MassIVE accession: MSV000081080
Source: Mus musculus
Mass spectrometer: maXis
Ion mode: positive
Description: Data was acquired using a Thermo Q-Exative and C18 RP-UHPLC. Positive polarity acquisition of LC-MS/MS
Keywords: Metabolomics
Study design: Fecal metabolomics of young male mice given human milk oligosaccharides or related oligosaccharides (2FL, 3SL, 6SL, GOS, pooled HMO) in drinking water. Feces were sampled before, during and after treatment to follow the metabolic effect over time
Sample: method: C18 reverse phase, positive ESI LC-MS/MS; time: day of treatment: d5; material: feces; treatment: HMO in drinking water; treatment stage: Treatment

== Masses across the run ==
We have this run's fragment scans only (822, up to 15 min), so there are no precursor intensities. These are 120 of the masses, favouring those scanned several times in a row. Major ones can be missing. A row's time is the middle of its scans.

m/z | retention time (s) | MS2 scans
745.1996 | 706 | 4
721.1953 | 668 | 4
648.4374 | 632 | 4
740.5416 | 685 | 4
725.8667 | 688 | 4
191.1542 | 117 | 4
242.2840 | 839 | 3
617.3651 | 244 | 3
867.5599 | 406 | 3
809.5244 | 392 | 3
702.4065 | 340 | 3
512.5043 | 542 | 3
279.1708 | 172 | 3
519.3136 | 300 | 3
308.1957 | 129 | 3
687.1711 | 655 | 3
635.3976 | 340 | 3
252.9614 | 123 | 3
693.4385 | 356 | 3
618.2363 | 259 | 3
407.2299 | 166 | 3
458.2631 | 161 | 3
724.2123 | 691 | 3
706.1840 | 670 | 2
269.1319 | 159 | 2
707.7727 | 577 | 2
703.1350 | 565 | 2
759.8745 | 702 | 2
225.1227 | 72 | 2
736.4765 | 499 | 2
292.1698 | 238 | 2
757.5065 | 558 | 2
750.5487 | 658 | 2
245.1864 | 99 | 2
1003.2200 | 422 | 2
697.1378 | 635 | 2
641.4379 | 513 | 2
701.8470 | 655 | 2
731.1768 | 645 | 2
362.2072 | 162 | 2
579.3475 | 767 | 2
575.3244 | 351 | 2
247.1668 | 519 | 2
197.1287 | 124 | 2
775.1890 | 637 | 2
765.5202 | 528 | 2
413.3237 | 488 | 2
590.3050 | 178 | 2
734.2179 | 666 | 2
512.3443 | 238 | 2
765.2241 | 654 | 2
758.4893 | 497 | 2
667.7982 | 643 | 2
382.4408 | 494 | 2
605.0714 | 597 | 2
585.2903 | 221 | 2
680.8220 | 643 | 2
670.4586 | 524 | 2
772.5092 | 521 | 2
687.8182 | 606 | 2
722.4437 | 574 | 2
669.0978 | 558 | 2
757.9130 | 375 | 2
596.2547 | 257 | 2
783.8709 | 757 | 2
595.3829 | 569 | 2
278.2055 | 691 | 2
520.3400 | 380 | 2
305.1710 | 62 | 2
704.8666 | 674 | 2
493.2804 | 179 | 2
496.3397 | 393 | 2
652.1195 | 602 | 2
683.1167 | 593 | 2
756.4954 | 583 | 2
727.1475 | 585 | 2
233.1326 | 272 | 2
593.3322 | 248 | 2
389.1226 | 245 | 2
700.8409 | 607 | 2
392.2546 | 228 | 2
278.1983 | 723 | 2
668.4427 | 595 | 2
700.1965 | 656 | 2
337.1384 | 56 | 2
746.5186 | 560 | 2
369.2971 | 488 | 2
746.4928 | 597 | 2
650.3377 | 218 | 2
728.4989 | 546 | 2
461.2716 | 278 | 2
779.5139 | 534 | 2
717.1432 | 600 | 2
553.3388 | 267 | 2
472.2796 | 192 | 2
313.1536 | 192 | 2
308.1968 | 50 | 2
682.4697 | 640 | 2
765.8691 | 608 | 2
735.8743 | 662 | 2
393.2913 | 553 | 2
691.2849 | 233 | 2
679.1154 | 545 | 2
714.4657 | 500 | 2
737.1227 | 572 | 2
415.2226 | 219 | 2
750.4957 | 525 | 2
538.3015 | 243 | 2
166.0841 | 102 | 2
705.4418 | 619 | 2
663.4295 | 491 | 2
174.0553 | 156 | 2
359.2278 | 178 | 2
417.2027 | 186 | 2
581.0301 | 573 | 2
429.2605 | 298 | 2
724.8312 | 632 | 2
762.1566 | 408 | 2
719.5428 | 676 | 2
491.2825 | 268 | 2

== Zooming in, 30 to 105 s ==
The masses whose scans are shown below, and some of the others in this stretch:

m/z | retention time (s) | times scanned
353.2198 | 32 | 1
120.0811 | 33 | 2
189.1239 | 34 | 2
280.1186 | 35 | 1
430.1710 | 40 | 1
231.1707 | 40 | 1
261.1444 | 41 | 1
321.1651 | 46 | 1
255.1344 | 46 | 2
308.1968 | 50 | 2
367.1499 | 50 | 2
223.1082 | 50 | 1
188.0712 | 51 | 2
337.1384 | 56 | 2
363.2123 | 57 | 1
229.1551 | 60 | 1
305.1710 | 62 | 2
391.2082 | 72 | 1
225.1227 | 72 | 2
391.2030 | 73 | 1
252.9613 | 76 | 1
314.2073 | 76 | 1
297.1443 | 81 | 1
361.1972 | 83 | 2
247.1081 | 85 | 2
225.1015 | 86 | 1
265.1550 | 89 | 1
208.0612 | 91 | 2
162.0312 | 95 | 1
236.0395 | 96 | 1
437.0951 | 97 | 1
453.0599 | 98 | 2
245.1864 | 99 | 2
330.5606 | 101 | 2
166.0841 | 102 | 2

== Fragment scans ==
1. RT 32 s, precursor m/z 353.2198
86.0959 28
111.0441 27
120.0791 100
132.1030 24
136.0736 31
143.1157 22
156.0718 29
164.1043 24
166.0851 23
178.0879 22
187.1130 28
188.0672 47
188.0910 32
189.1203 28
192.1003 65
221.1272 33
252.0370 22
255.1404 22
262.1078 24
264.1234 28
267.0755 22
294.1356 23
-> Low-mass fragments fit 86.0959 C5H12N+. Commonly read as 86.0959 (leucine or isoleucine immonium), though other structures fit. Formula: undetermined. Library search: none.

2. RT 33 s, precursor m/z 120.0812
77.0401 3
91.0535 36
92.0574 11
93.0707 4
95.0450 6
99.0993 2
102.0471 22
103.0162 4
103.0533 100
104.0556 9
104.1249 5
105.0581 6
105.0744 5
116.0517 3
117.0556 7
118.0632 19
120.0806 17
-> Ion formula C8H10N+; adduct and structure open. This scan alone may not settle the call. Confidence 0.97.
Peak assignments:
  91.0535 = C7H7+
  93.0707 = C7H9+
  102.0471 = C8H6+•
  103.0533 = C8H7+
  120.0806 = precursor

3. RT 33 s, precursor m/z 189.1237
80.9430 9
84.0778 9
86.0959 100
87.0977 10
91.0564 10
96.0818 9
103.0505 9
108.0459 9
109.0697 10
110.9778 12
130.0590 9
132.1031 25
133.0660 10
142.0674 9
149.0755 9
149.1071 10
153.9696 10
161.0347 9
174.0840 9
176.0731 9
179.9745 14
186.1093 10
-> C8H17N2O3+; most likely C8H16N2O3 as [M+H]+. No structure assigned. Confidence 0.92. Likely class: Carboxylic acids and derivatives.
Peak assignments:
  86.0959 = C5H12N+
  103.0505 = C3H7N2O2+
Candidates for C8H16N2O3 [M+H]+, with the chance of each:
  Gly-Leu, CC(C)CC(NC(=O)CN)C(=O)O: 0.26
  Gly-Ile, CCC(C)C(NC(=O)CN)C(=O)O: 0.04
  something else: 0.70

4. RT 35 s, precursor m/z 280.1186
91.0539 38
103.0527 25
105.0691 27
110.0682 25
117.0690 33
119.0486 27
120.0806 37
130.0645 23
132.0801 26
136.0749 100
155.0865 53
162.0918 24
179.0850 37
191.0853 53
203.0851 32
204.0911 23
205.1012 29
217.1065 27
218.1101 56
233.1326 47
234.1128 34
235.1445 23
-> C14H18NO5+; most likely C14H17NO5 as [M+H]+. No structure assigned. Much of the strong signal is not assigned to this ion.

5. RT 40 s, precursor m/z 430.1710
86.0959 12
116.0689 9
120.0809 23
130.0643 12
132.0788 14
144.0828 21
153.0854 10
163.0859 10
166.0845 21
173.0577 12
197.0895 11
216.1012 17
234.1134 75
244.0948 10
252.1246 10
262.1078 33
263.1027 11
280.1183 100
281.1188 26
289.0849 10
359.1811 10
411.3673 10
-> C19H28NO10+; most likely C19H27NO10 as [M+H]+. No structure assigned. This scan alone may not settle the call. Confidence 0.91.
Peak assignments:
  86.0959 = C5H12N+
  120.0809 = C8H10N+
  130.0643 = C9H8N+
  216.1012 = C13H14NO2+
  234.1134 = C13H16NO3+
  262.1078 = C14H16NO4+
  280.1183 = C14H18NO5+

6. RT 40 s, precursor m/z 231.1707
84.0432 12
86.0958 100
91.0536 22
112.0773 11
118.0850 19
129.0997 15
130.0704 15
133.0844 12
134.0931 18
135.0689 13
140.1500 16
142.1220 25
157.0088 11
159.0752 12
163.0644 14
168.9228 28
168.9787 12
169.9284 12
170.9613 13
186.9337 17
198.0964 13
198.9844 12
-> Tentative composition C11H23N2O3+. This scan alone may not settle the call. Much of the strong signal is not assigned to this ion.

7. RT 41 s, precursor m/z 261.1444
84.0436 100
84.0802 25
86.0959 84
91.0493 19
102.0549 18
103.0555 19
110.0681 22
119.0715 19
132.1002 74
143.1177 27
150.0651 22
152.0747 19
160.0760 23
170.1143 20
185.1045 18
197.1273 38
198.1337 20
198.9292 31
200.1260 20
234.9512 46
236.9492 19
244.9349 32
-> C11H21N2O5+; most likely C11H20N2O5 as [M+H]+. No structure assigned.

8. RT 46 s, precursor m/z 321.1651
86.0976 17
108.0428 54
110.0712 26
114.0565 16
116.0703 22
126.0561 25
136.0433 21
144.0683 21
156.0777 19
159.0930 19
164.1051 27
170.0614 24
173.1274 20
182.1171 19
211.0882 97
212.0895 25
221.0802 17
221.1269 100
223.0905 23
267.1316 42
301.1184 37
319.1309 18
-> Tentative composition C13H25N2O7+. The call may need more than this one scan.

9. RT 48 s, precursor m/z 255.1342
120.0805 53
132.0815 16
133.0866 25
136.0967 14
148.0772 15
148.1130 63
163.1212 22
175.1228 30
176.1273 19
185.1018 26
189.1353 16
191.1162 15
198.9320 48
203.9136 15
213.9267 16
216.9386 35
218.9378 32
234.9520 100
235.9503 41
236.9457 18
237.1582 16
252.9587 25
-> Tentative composition C12H19N2O4+. This scan alone may not settle the call. Much of the strong signal is not assigned to this ion.

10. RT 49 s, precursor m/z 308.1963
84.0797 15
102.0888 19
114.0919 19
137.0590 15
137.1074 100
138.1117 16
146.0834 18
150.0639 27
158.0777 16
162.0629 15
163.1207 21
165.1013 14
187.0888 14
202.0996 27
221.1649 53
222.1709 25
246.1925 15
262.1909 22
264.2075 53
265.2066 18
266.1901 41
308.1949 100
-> Tentative composition C16H26N3O3+. Confidence 0.66.
Peak assignments:
  84.0797 = C5H10N+
  114.0919 = C6H12NO+
  137.0590 = C8H9O2+
  137.1074 = C8H13N2+
  146.0834 = C9H10N2+•
  165.1013 = C9H13N2O+
  202.0996 = C13H14O2+•
  221.1649 = C13H21N2O+
  262.1909 = C15H24N3O+
  264.2075 = C15H26N3O+
  308.1949 = precursor

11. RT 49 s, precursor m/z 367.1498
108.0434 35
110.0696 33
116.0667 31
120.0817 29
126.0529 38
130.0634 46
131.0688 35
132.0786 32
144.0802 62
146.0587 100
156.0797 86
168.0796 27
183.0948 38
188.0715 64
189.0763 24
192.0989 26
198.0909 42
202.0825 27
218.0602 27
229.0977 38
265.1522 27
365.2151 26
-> Ion formula C17H23N2O7+; adduct and structure open.

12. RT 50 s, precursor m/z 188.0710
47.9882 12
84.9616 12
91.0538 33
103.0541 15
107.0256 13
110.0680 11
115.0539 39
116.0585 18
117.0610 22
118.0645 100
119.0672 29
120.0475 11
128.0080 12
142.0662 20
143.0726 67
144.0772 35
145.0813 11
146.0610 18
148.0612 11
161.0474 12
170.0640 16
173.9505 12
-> Ion formula C11H10NO2+; adduct and structure open.

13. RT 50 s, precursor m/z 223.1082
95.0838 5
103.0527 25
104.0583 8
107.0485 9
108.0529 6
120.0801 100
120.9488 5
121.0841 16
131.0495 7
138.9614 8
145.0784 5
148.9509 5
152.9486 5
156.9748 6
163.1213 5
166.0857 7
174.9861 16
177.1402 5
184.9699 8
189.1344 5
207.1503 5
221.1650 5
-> C11H15N2O3+; most likely C11H14N2O3 as [M+H]+. No structure assigned. Confidence 0.84.
Peak assignments:
  107.0485 = C7H7O+
  120.0801 = C8H10N+
  131.0495 = C9H7O+
  166.0857 = C9H12NO2+
Candidates for C11H14N2O3 [M+H]+, with the chance of each:
  Glycyl-phenylalanine, NCC(=O)NC(Cc1ccccc1)C(=O)O: 0.26
  2-(methylcarbamoylamino)-3-phenylpropanoic acid, CNC(=O)NC(Cc1ccccc1)C(=O)O: 0.05
  something else: 0.69

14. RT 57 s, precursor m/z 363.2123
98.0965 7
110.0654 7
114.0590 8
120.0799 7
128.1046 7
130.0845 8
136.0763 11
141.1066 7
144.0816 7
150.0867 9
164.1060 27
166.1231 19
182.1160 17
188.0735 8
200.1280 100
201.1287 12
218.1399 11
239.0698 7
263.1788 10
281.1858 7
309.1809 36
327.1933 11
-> Tentative composition C16H31N2O7+. Confidence 0.70.
Peak assignments:
  98.0965 = C6H12N+
  120.0799 = C8H10N+
  136.0763 = C8H10NO+
  144.0816 = C10H10N+
  164.1060 = C10H14NO+
  166.1231 = C10H16NO+
  200.1280 = C10H18NO3+
  218.1399 = C10H20NO4+
  281.1858 = C15H25N2O3+
  309.1809 = C16H25N2O4+
  327.1933 = C16H27N2O5+
Candidates for C16H30N2O7 [M+H]+, with the chance of each:
  CC(C)C(NC(=O)C(NCC1(O)OCCC(O)C1O)C(C)C)C(=O)O (in silico): 0.17
  something else: 0.83

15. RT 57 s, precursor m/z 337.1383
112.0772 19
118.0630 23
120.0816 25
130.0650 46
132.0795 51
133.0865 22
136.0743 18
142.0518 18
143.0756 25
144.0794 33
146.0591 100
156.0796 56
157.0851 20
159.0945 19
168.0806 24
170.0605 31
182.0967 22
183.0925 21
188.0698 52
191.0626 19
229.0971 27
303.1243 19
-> Tentative composition C16H21N2O6+. This scan alone may not settle the call. Confidence 0.89.
Peak assignments:
  120.0816 = C8H10N+
  130.0650 = C9H8N+
  133.0865 = C6H13O3+
  142.0518 = C9H6N2+•
  146.0591 = C9H8NO+
  156.0796 = C11H10N+
  168.0806 = C12H10N+
  170.0605 = C11H8NO+
  182.0967 = C13H12N+
  183.0925 = C12H11N2+
  188.0698 = C11H10NO2+
  229.0971 = C13H13N2O2+

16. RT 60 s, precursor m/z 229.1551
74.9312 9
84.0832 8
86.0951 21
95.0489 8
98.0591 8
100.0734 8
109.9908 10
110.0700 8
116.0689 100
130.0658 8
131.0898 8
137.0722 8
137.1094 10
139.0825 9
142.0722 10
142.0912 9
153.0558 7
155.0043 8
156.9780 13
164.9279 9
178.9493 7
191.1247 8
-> Ion formula C11H21N2O3+; adduct and structure open. This scan alone may not settle the call. Much of the strong signal is not assigned to this ion.

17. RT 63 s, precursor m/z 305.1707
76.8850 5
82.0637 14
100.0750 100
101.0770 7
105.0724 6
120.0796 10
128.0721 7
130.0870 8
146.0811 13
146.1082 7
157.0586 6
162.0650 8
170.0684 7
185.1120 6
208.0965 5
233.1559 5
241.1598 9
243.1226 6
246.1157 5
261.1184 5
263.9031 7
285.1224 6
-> C13H25N2O6+; most likely C13H24N2O6 as [M+H]+. No structure assigned. This scan alone may not settle the call. Confidence 0.74.
Peak assignments:
  100.0750 = C5H10NO+
  120.0796 = C8H10N+
  130.0870 = C6H12NO2+
  146.0811 = C6H12NO3+
  208.0965 = C11H14NO3+
  243.1226 = C12H19O5+

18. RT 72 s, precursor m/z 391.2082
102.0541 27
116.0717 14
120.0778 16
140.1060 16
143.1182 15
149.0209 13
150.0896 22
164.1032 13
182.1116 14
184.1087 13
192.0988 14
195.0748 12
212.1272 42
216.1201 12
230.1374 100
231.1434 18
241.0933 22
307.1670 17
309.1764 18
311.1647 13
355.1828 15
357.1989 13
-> Tentative composition C17H31N2O8+. This scan alone may not settle the call. Confidence 0.70.
Peak assignments:
  102.0541 = C4H8NO2+
  140.1060 = C8H14NO+
  143.1182 = C7H15N2O+
  212.1272 = C11H18NO3+
  230.1374 = C11H20NO4+
  241.0933 = C11H15NO5+•
  307.1670 = C16H23N2O4+
Candidates for C17H30N2O8 [M+H]+, with the chance of each:
  CC(C)CC(NCC(=O)C(O)C(O)C(O)CO)C(=O)N1CCCC1C(=O)O (in silico): 0.11
  something else: 0.89

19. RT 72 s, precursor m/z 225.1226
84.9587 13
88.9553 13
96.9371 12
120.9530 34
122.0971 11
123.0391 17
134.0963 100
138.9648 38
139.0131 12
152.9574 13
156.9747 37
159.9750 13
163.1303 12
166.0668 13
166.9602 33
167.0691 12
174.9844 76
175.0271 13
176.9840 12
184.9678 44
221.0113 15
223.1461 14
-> Tentative composition C11H17N2O3+. This scan alone may not settle the call. Much of the strong signal is not assigned to this ion.

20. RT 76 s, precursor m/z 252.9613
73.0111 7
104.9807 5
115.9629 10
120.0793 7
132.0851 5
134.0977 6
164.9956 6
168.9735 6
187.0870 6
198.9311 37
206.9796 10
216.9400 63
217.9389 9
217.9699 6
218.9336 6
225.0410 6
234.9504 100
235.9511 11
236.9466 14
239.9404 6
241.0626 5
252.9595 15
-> Reads as inorganic or metal-containing ion. This scan alone may not settle the call. Confidence 0.77.

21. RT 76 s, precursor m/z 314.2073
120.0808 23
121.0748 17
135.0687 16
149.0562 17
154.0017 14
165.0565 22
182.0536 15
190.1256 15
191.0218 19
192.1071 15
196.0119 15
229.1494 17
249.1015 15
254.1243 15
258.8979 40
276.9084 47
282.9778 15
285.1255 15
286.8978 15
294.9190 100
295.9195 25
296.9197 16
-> Low-mass fragments fit 120.0808 C8H10N+. Commonly read as 120.0808 (phenylalanine immonium), though other structures fit. Formula: undetermined. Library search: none.

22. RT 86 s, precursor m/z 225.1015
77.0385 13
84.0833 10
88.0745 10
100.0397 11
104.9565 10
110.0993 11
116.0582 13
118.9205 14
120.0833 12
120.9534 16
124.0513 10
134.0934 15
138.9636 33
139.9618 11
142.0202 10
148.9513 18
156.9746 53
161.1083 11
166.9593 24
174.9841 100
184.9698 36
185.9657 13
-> Low-mass fragments fit 88.0745 C4H10NO+, 77.0385 C6H5+. Formula: undetermined. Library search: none.

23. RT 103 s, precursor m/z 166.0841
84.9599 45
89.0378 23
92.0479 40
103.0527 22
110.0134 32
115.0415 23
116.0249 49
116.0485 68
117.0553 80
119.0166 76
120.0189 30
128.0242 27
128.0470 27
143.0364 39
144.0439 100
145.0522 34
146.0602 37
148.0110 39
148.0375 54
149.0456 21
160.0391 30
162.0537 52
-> Low-mass fragments fit 89.0378 C7H5+. Formula: undetermined. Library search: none.

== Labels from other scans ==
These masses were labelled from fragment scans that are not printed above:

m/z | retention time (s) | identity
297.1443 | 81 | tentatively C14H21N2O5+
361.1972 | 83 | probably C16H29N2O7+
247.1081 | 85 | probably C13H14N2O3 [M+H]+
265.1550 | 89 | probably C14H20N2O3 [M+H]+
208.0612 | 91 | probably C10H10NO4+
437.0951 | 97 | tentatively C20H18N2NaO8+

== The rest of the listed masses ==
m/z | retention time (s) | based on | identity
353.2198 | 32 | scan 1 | unassigned
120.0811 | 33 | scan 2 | probably C8H10N+
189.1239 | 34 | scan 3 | probably C8H16N2O3 [M+H]+
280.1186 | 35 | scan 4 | probably C14H17NO5 [M+H]+ (the spectrum may be mixed)
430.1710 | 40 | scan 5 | probably C19H27NO10 [M+H]+
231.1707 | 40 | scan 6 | tentatively C11H23N2O3+ (the spectrum may be mixed)
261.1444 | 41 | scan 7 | probably C11H20N2O5 [M+H]+
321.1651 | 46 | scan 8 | tentatively C13H25N2O7+
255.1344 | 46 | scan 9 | tentatively C12H19N2O4+ (the spectrum may be mixed)
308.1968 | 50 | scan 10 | tentatively C16H26N3O3+
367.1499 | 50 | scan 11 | probably C17H23N2O7+
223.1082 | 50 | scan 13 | probably C11H14N2O3 [M+H]+
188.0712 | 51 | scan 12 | probably C11H10NO2+
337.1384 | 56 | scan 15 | tentatively C16H21N2O6+
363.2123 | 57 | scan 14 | tentatively C16H31N2O7+
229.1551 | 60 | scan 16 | probably C11H21N2O3+ (the spectrum may be mixed)
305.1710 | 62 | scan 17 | probably C13H24N2O6 [M+H]+
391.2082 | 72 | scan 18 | tentatively C17H31N2O8+
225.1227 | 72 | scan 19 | tentatively C11H17N2O3+ (the spectrum may be mixed)
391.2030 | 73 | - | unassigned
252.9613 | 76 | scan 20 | probably an inorganic or metal-containing ion
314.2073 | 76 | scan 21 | unassigned
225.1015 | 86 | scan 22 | unassigned
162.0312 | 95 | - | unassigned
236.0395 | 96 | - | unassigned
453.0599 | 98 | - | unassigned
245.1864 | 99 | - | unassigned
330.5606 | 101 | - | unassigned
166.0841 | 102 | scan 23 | unassigned